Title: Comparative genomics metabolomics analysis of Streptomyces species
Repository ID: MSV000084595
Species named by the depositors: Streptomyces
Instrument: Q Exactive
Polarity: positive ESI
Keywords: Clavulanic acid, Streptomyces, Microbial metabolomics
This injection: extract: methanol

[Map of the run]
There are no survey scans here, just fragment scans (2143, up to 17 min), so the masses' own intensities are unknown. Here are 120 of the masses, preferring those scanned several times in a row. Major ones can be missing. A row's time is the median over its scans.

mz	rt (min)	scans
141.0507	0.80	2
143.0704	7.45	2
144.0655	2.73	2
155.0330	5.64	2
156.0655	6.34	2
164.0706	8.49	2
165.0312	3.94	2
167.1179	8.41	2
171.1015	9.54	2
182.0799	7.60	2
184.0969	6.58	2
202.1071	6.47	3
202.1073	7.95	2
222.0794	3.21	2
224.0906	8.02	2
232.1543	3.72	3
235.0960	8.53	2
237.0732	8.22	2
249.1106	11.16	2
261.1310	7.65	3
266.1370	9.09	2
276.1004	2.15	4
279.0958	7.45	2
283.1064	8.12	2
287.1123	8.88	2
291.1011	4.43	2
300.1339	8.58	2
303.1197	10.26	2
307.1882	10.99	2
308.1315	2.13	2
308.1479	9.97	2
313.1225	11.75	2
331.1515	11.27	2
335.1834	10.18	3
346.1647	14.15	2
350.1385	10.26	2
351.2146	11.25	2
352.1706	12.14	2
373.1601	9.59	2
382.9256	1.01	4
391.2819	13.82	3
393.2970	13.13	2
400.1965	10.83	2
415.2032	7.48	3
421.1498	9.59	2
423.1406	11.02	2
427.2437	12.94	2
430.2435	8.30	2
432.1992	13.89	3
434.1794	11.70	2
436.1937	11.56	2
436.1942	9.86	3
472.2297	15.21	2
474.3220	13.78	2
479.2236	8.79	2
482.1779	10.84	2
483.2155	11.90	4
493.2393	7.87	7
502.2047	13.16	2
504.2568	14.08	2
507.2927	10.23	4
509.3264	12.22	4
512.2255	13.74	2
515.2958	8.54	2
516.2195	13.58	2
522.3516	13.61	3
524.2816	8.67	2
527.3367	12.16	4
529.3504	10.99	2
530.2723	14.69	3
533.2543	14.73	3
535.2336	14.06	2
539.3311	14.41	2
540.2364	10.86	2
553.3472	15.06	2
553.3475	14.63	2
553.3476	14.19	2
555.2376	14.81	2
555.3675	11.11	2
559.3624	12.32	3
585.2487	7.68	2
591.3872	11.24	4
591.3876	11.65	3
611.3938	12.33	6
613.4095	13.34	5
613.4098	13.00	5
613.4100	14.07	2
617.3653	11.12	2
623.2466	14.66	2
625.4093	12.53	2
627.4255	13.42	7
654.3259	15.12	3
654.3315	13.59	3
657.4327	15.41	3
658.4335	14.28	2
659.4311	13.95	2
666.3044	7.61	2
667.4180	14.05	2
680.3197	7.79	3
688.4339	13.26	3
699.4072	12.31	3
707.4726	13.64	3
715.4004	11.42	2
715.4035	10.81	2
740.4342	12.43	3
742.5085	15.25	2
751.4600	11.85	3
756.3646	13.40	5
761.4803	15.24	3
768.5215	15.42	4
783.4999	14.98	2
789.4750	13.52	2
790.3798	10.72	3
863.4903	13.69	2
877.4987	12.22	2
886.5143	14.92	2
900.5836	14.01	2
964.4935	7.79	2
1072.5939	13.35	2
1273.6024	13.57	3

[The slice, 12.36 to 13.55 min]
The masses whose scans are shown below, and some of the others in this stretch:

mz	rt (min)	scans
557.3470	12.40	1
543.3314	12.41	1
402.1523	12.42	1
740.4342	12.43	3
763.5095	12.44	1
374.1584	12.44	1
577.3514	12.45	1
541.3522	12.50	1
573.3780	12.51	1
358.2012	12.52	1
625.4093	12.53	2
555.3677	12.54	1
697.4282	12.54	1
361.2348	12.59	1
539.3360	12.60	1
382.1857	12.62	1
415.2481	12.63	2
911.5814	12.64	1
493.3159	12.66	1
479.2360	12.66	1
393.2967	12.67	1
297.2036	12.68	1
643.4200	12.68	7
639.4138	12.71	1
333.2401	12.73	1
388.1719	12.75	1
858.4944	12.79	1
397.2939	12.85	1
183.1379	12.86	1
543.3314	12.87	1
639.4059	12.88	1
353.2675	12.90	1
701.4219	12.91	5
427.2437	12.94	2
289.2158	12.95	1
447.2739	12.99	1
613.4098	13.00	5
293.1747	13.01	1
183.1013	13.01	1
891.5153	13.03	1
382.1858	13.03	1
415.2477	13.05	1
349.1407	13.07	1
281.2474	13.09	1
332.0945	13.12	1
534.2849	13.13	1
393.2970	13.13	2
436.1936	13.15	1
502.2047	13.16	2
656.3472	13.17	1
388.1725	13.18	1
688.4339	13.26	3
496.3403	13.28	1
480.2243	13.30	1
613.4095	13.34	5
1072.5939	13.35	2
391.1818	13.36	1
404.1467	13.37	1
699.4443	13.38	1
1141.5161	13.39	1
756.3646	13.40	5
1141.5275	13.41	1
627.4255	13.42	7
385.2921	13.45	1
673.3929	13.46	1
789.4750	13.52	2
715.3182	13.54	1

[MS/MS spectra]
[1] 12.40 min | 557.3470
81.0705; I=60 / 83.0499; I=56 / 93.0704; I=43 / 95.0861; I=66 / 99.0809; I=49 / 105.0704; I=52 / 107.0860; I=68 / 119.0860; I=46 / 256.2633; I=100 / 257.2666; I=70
By mass alone: 119.0860 C9H11+, 107.0860 C8H11+, 105.0704 C8H9+, 99.0809 C6H11O+, 95.0861 C7H11+, 93.0704 C7H9+, 83.0499 C5H7O+, 81.0705 C6H9+.

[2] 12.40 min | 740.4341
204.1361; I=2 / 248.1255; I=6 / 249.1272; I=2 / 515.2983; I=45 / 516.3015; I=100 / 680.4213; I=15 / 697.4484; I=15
Best ion formula, uncertain: C40H63NNaO10+.

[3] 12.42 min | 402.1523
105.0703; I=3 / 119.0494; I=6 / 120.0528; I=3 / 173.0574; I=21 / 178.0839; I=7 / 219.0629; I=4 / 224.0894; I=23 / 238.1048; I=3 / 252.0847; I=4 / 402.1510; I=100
Ion C19H25NNaO7+, likely [M+Na]+ of C19H25NO7; structure open. Another ion of the same compound would help confirm this.
Peak formulas, by exact mass:
105.0703 = C8H9+
119.0494 = C8H7O+
173.0574 = C9H10NaO2+
178.0839 = C8H13NNaO2+
219.0629 = C10H12NaO4+
224.0894 = C9H15NNaO4+
238.1048 = C10H17NNaO4+
252.0847 = C10H15NNaO5+
402.1510 = C19H25NNaO7+ (precursor)

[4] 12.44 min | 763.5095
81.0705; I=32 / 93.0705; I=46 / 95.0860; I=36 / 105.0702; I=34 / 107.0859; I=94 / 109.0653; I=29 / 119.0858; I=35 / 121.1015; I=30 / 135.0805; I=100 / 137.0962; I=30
By mass alone: 137.0962 C9H13O+, 135.0805 C9H11O+, 121.1015 C9H13+, 119.0858 C9H11+, 109.0653 C7H9O+, 107.0859 C8H11+, 105.0702 C8H9+, 95.0860 C7H11+, 93.0705 C7H9+, 81.0705 C6H9+.

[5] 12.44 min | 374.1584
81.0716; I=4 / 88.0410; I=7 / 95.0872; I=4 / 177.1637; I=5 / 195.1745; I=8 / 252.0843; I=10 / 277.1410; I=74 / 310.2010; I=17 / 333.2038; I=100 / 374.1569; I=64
Best ion formula, uncertain: C18H25NNaO6+. This scan alone may not settle the call.

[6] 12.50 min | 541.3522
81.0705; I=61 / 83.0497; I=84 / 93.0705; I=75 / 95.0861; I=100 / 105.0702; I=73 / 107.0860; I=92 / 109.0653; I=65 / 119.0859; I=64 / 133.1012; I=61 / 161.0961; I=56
Composition C33H49O6+; not identified further.
Peak formulas, by exact mass:
81.0705 = C6H9+
83.0497 = C5H7O+
93.0705 = C7H9+
95.0861 = C7H11+
105.0702 = C8H9+
107.0860 = C8H11+
109.0653 = C7H9O+
119.0859 = C9H11+
133.1012 = C10H13+
161.0961 = C11H13O+

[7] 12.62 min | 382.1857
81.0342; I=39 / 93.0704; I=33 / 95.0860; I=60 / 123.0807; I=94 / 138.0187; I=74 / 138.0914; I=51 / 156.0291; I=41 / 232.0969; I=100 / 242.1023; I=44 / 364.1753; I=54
Ion C19H28NO7+, likely [M+H]+ of C19H27NO7; structure open.
Peak formulas, by exact mass:
81.0342 = C5H5O+
93.0704 = C7H9+
95.0860 = C7H11+
123.0807 = C8H11O+
138.0187 = C6H4NO3+
138.0914 = C8H12NO+
156.0291 = C6H6NO4+
232.0969 = C13H14NO3+
242.1023 = C11H16NO5+
364.1753 = C19H26NO6+ (H2O lost)

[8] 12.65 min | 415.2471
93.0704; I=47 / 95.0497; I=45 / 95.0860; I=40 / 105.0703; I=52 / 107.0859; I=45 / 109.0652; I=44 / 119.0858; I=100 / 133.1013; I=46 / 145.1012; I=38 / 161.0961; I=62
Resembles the [M+H]+ spectrum of Atranone B (COC1=C(C(C)C)C2CC=C(C)C3OC(C)(O)C4C(=O)OC(=C(C)CCC2(C)OC1=O)C34, m/z 447.2377); the precursor differs by -O2. Formula C25H34O5, [M+H]+. Treat the relationship as a lead only.
Peak formulas, by exact mass:
93.0704 = C7H9+
95.0497 = C6H7O+
95.0860 = C7H11+
105.0703 = C8H9+
107.0859 = C8H11+
109.0652 = C7H9O+
119.0858 = C9H11+
133.1013 = C10H13+
145.1012 = C11H13+
161.0961 = C11H13O+

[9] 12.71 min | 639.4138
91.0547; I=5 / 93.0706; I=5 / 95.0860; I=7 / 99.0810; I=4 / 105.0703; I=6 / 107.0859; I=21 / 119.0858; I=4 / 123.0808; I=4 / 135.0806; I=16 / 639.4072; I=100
By mass alone: 135.0806 C9H11O+, 123.0808 C8H11O+, 119.0858 C9H11+, 107.0859 C8H11+, 105.0703 C8H9+, 99.0810 C6H11O+, 95.0860 C7H11+, 93.0706 C7H9+, 91.0547 C7H7+.

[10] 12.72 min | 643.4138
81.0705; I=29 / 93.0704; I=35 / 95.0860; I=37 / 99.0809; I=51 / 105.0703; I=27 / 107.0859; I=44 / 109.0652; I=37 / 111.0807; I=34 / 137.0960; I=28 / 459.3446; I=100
By mass alone: 111.0807 C7H11O+, 109.0652 C7H9O+, 107.0859 C8H11+, 105.0703 C8H9+, 99.0809 C6H11O+, 95.0860 C7H11+, 93.0704 C7H9+, 81.0705 C6H9+.

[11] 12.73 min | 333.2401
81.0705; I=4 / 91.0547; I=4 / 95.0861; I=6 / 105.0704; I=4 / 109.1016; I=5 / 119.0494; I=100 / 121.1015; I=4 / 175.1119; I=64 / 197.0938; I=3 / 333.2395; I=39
Tentatively S-Methoprene, COC(C)(C)CCCC(C)CC=CC(C)=CC(=O)OC(C)C (C19H34O3, [M+Na]+).
Peak formulas, by exact mass:
91.0547 = C7H7+
95.0861 = C7H11+
109.1016 = C8H13+
119.0494 = C8H7O+
175.1119 = C12H15O+
333.2395 = C19H34NaO3+ (precursor)
Structure candidates for C19H34O3 [M+Na]+, most likely first:
S-Methoprene, COC(C)(C)CCCC(C)CC=CC(C)=CC(=O)OC(C)C 0.60
other 0.40

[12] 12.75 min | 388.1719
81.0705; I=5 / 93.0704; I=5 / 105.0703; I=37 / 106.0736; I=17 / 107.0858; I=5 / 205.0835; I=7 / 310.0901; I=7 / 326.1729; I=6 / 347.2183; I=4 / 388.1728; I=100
Best ion formula, uncertain: C19H27NNaO6+. This scan alone may not settle the call.
Peak formulas, by exact mass:
81.0705 = C6H9+
93.0704 = C7H9+
105.0703 = C8H9+
107.0858 = C8H11+
205.0835 = C10H14NaO3+
326.1729 = C18H25NNaO3+ (CH2O3 lost)
388.1728 = C19H27NNaO6+ (precursor)
Structure candidates for C19H27NO6 [M+Na]+, most likely first:
Harzianic acid, CCCC=CC=CC(O)=C1C(=O)C(CC(O)(C(=O)O)C(C)C)N(C)C1=O 0.24
other 0.76

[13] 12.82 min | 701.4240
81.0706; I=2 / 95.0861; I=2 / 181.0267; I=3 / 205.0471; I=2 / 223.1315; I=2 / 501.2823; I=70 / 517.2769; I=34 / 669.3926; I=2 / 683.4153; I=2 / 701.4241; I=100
Best ion formula, uncertain: C38H62NaO10+.
Peak formulas, by exact mass:
181.0267 = C10H6NaO2+
501.2823 = C27H42NaO7+
517.2769 = C27H42NaO8+
701.4241 = C38H62NaO10+ (precursor)

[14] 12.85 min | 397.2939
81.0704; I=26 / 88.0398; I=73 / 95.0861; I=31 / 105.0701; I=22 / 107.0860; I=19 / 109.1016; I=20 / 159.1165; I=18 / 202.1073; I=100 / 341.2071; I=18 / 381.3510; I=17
Best ion formula, uncertain: C23H41O5+. Some main peaks are unassigned, so the spectrum may be mixed.

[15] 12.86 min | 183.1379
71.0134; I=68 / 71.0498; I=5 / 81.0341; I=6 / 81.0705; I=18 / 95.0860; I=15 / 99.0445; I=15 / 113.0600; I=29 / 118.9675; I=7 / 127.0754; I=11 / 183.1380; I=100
Composition C11H19O2+; not identified further.
Peak formulas, by exact mass:
71.0134 = C3H3O2+
71.0498 = C4H7O+
81.0341 = C5H5O+
81.0705 = C6H9+
95.0860 = C7H11+ (C4H8O2 lost)
99.0445 = C5H7O2+ (C6H12 lost)
113.0600 = C6H9O2+ (C5H10 lost)
127.0754 = C7H11O2+ (C4H8 lost)
183.1380 = C11H19O2+ (precursor)

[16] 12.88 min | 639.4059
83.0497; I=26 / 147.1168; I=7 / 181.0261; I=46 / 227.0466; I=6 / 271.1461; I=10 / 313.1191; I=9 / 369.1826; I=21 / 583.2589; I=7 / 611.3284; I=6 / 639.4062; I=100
By mass alone: 147.1168 C11H15+, 83.0497 C5H7O+.

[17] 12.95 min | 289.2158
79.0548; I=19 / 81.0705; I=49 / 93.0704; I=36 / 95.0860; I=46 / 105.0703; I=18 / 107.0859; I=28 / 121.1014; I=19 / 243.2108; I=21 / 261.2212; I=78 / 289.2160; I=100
Composition C19H29O2+; not identified further.
Peak formulas, by exact mass:
79.0548 = C6H7+
81.0705 = C6H9+
93.0704 = C7H9+
95.0860 = C7H11+
105.0703 = C8H9+
107.0859 = C8H11+
121.1014 = C9H13+
243.2108 = C18H27+ (CH2O2 lost)
261.2212 = C18H29O+ (CO lost)
289.2160 = C19H29O2+ (precursor)

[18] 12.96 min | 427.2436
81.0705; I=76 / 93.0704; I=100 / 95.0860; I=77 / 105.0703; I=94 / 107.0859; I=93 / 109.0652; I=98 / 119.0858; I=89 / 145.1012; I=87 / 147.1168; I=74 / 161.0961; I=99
By mass alone: 147.1168 C11H15+, 145.1012 C11H13+, 119.0858 C9H11+, 109.0652 C7H9O+, 107.0859 C8H11+, 105.0703 C8H9+, 95.0860 C7H11+, 93.0704 C7H9+, 81.0705 C6H9+.

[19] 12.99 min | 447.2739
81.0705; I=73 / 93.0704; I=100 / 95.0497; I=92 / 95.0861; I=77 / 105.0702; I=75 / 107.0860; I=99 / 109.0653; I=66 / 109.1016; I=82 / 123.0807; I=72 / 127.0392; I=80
Best ion formula, uncertain: C26H39O6+.
Peak formulas, by exact mass:
81.0705 = C6H9+
93.0704 = C7H9+
95.0497 = C6H7O+
95.0861 = C7H11+
105.0702 = C8H9+
107.0860 = C8H11+
109.0653 = C7H9O+
109.1016 = C8H13+
123.0807 = C8H11O+
127.0392 = C6H7O3+

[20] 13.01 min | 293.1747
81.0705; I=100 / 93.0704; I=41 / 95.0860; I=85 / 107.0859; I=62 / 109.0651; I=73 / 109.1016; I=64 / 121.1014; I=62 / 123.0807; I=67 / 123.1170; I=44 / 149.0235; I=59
Composition C17H25O4+; not identified further.
Peak formulas, by exact mass:
81.0705 = C6H9+
93.0704 = C7H9+
95.0860 = C7H11+
107.0859 = C8H11+
109.0651 = C7H9O+
109.1016 = C8H13+
121.1014 = C9H13+
123.0807 = C8H11O+
123.1170 = C9H15+
149.0235 = C8H5O3+

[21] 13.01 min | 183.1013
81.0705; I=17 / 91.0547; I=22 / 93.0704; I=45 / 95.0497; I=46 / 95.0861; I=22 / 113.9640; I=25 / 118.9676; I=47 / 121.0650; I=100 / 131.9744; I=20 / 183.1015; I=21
Tentatively 2-(2-phenoxyethoxy)ethanol, OCCOCCOc1ccccc1 (C10H14O3, [M+H]+).
Peak formulas, by exact mass:
81.0705 = C6H9+
91.0547 = C7H7+ (C3H8O3 lost)
93.0704 = C7H9+ (C3H6O3 lost)
95.0497 = C6H7O+ (C4H8O2 lost)
95.0861 = C7H11+ (C3H4O3 lost)
121.0650 = C8H9O+ (C2H6O2 lost)
183.1015 = C10H15O3+ (precursor)
Structure candidates for C10H14O3 [M+H]+, most likely first:
2-(2-phenoxyethoxy)ethanol, OCCOCCOc1ccccc1 0.65
other 0.35

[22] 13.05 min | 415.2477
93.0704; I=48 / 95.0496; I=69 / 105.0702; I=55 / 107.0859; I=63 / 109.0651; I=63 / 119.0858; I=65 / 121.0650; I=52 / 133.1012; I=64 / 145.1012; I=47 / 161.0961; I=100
Composition C25H35O5+; not identified further.
Peak formulas, by exact mass:
93.0704 = C7H9+
95.0496 = C6H7O+
105.0702 = C8H9+
107.0859 = C8H11+
109.0651 = C7H9O+
119.0858 = C9H11+
121.0650 = C8H9O+
133.1012 = C10H13+
145.1012 = C11H13+
161.0961 = C11H13O+

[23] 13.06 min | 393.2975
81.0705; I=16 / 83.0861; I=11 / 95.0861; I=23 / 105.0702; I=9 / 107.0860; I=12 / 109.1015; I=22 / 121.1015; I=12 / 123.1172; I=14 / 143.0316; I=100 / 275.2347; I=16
By mass alone: 123.1172 C9H15+, 121.1015 C9H13+, 109.1015 C8H13+, 107.0860 C8H11+, 105.0702 C8H9+, 95.0861 C7H11+, 83.0861 C6H11+, 81.0705 C6H9+. Formula candidates: C22H42NaO4+, score 0.14.

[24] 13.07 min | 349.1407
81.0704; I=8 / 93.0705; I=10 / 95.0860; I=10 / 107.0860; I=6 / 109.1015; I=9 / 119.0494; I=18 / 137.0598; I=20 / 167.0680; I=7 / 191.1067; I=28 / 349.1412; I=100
Best ion formula, uncertain: C17H21N2O6+. The call may need more than this one scan.
Peak formulas, by exact mass:
81.0704 = C6H9+
93.0705 = C7H9+
95.0860 = C7H11+
107.0860 = C8H11+
109.1015 = C8H13+
119.0494 = C8H7O+
137.0598 = C8H9O2+
191.1067 = C12H15O2+
349.1412 = C17H21N2O6+ (precursor)

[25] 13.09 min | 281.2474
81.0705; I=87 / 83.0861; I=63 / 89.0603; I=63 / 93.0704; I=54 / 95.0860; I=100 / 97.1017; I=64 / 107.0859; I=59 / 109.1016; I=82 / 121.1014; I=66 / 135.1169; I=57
Composition C18H33O2+; not identified further.
Peak formulas, by exact mass:
81.0705 = C6H9+
83.0861 = C6H11+
93.0704 = C7H9+
95.0860 = C7H11+
97.1017 = C7H13+
107.0859 = C8H11+
109.1016 = C8H13+
121.1014 = C9H13+
135.1169 = C10H15+

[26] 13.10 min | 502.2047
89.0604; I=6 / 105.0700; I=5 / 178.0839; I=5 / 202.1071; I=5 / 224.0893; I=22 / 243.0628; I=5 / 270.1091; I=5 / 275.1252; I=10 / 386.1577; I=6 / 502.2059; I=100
By mass alone: 105.0700 C8H9+, 89.0604 C4H9O2+. Formula candidates: C24H33NNaO9+, score 0.12.

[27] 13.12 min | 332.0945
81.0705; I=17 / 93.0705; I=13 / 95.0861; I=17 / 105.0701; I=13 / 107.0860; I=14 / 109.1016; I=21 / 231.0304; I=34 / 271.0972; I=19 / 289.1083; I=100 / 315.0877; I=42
By mass alone: 109.1016 C8H13+, 107.0860 C8H11+, 105.0701 C8H9+, 95.0861 C7H11+, 93.0705 C7H9+, 81.0705 C6H9+.

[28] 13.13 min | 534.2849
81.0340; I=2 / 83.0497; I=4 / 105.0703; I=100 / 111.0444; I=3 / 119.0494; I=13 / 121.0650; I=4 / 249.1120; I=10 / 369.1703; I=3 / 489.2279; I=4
Formula candidates: C32H40NO6+, score 0.79; C24H44N3O8S+, score 0.12. Under C32H40NO6+: fragments: 489.2279 C30H33O6+, 249.1120 C14H17O4+, 119.0494 C8H7O+, 105.0703 C8H9+, 83.0497 C5H7O+.

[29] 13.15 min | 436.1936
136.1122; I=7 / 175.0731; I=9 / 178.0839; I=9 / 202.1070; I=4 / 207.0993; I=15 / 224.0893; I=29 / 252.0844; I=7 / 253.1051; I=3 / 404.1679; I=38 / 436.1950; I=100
Precursor loses CH4O to 404.1679. By mass alone: 136.1122 C9H14N+. Formula candidates: C20H31NNaO8+, score 0.10.

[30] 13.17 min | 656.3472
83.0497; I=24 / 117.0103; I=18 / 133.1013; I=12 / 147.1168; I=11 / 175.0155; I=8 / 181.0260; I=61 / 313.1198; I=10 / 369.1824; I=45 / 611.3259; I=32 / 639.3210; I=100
Precursor loses NH3 to 639.3210, CH3NO to 611.3259. By mass alone: 147.1168 C11H15+, 133.1013 C10H13+, 83.0497 C5H7O+. Formula candidates: C33H56NO8P2+, score 0.32.

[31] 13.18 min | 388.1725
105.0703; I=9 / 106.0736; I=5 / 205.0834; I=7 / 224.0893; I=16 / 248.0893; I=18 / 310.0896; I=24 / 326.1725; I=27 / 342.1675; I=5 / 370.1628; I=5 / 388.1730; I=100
Ion C19H27NNaO6+, likely [M+Na]+ of C19H27NO6; structure open.
Peak formulas, by exact mass:
105.0703 = C8H9+
205.0834 = C10H14NaO3+
224.0893 = C9H15NNaO4+
248.0893 = C11H15NNaO4+
326.1725 = C18H25NNaO3+ (CH2O3 lost)
342.1675 = C18H25NNaO4+ (CH2O2 lost)
370.1628 = C19H25NNaO5+ (H2O lost)
388.1730 = C19H27NNaO6+ (precursor)
Structure candidates for C19H27NO6 [M+Na]+, most likely first:
Harzianic acid, CCCC=CC=CC(O)=C1C(=O)C(CC(O)(C(=O)O)C(C)C)N(C)C1=O 0.44
CCCC=CC=CC(O)=C1C(=O)NC(CC(O)(C(=O)O)C(C)CC)C1=O (in silico) 0.03
other 0.53

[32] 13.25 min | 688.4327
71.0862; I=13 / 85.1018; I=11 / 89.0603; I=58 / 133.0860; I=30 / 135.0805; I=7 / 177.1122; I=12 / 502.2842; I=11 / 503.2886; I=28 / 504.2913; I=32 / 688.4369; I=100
By mass alone: 135.0805 C9H11O+, 133.0860 C6H13O3+, 89.0603 C4H9O2+, 85.1018 C6H13+, 71.0862 C5H11+.

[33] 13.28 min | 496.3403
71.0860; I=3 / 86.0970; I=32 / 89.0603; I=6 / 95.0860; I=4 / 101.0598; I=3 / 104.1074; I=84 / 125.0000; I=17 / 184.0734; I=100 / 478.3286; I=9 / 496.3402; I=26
Level 3: LPC 16:0 | C24H50NO7P | [M+H]+. The spectrum gives chain length, not branching or attachment site.
Peak formulas, by exact mass:
86.0970 = C5H12N+
95.0860 = C7H11+
104.1074 = C5H14NO+
125.0000 = C2H6O4P+
184.0734 = C5H15NO4P+
478.3286 = C24H49NO6P+ (H2O lost)
496.3402 = C24H51NO7P+ (precursor)

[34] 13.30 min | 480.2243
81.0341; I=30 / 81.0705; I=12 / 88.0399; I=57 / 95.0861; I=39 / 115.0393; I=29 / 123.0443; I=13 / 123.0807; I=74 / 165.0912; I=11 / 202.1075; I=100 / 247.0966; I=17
Ion C24H34NO9+, likely [M+H]+ of C24H33NO9; structure open.
Peak formulas, by exact mass:
81.0341 = C5H5O+
81.0705 = C6H9+
88.0399 = C3H6NO2+
95.0861 = C7H11+
115.0393 = C5H7O3+
123.0443 = C7H7O2+
123.0807 = C8H11O+
165.0912 = C10H13O2+
202.1075 = C9H16NO4+
247.0966 = C14H15O4+

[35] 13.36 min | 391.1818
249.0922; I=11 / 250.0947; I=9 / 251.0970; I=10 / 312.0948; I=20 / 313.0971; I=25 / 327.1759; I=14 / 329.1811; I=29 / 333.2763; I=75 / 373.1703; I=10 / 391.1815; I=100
Not annotated.

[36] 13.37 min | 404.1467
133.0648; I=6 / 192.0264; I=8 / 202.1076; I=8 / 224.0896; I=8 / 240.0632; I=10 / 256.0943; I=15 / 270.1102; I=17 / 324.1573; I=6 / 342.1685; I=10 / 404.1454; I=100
Best ion formula, uncertain: C22H23NNaO5+.
Peak formulas, by exact mass:
133.0648 = C9H9O+
192.0264 = C7H7NNaO4+
202.1076 = C9H16NO4+
224.0896 = C9H15NNaO4+
240.0632 = C12H11NNaO3+
256.0943 = C13H15NNaO3+
270.1102 = C14H17NNaO3+
404.1454 = C22H23NNaO5+ (precursor)

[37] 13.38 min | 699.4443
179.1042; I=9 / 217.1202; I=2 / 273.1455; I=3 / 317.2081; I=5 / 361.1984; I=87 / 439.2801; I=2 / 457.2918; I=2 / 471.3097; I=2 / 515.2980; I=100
No annotation.

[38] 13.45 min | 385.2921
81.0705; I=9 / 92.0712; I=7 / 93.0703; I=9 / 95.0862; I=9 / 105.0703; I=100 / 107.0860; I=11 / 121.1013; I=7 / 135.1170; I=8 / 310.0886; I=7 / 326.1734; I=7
Tentatively 3,6,9,12-Tetraoxatetracosan-1-ol, CCCCCCCCCCCCOCCOCCOCCOCCO or a related isomer (C20H42O5, [M+Na]+). Another ion of the same compound would help confirm this.
Peak formulas, by exact mass:
81.0705 = C6H9+
93.0703 = C7H9+
95.0862 = C7H11+
105.0703 = C8H9+
107.0860 = C8H11+
121.1013 = C9H13+
135.1170 = C10H15+

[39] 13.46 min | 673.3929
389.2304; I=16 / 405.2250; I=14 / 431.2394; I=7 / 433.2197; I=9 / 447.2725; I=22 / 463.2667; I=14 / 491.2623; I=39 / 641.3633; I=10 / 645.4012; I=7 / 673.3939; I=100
Precursor loses CO to 645.4012.

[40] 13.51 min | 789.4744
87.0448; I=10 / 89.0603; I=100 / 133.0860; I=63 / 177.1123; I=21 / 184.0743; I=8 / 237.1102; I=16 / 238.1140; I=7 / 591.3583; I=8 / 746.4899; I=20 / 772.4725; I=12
Ion C42H70NaO12+, likely [M+Na]+ of C42H70O12; structure open. Another ion of the same compound would help confirm this.
Peak formulas, by exact mass:
87.0448 = C4H7O2+
237.1102 = C11H18NaO4+
772.4725 = C42H69NaO11+•

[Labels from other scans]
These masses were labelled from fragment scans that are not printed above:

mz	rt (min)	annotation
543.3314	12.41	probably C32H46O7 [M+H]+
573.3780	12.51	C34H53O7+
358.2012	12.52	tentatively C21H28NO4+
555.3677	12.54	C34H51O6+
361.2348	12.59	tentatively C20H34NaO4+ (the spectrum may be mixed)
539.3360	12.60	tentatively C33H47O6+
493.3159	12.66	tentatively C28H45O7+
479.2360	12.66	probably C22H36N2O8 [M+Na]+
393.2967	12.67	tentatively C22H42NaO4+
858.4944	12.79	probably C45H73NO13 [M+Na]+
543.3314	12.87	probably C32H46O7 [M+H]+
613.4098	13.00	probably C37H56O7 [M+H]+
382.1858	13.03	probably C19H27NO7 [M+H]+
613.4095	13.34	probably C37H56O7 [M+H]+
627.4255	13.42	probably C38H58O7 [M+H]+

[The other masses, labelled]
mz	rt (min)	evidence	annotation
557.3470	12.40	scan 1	unknown
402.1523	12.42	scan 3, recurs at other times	probably C19H25NO7 [M+Na]+ (perhaps background, or a peak's tail)
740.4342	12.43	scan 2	tentatively C40H63NNaO10+
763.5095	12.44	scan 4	unknown
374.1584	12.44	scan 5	tentatively C18H25NNaO6+
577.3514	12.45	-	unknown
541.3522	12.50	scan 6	C33H49O6+
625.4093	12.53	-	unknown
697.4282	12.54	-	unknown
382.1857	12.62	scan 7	probably C19H27NO7 [M+H]+
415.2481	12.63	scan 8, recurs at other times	probably C25H34O5 [M+H]+ (perhaps background, or a peak's tail)
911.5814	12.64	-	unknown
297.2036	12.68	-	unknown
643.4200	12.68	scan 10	unknown
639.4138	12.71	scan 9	unknown
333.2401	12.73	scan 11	tentatively S-Methoprene, C19H34O3 [M+Na]+
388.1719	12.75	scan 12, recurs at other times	tentatively C19H27NNaO6+ (perhaps background, or a peak's tail)
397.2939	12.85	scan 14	tentatively C23H41O5+ (the spectrum may be mixed)
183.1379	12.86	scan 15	C11H19O2+
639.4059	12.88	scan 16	unknown
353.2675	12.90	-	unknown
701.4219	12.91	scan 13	tentatively C38H62NaO10+
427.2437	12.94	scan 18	unknown
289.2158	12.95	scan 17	C19H29O2+
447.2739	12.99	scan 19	tentatively C26H39O6+
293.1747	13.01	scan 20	C17H25O4+
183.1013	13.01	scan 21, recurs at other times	tentatively 2-(2-phenoxyethoxy)ethanol, C10H14O3 [M+H]+, usually a lab contaminant (perhaps background, or a peak's tail)
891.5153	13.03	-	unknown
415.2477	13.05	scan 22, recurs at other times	C25H35O5+ (perhaps background, or a peak's tail)
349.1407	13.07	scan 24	tentatively C17H21N2O6+
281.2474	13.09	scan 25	C18H33O2+
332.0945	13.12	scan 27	unknown
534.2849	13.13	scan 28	unknown
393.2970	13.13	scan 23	unknown
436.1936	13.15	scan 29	unknown
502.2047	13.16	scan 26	unknown
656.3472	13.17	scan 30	unknown
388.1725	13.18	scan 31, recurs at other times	probably C19H27NO6 [M+Na]+ (perhaps background, or a peak's tail)
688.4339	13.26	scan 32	unknown
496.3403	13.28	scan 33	LPC 16:0, C24H50NO7P [M+H]+
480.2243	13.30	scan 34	probably C24H33NO9 [M+H]+
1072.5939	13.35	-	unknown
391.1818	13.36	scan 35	unknown
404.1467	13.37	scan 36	tentatively C22H23NNaO5+
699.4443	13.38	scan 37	unknown
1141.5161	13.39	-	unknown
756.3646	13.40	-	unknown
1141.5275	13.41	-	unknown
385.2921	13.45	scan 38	tentatively 3,6,9,12-Tetraoxatetracosan-1-ol or an isomer, C20H42O5 [M+Na]+, usually a lab contaminant
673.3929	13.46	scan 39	unknown
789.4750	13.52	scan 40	probably C42H70O12 [M+Na]+
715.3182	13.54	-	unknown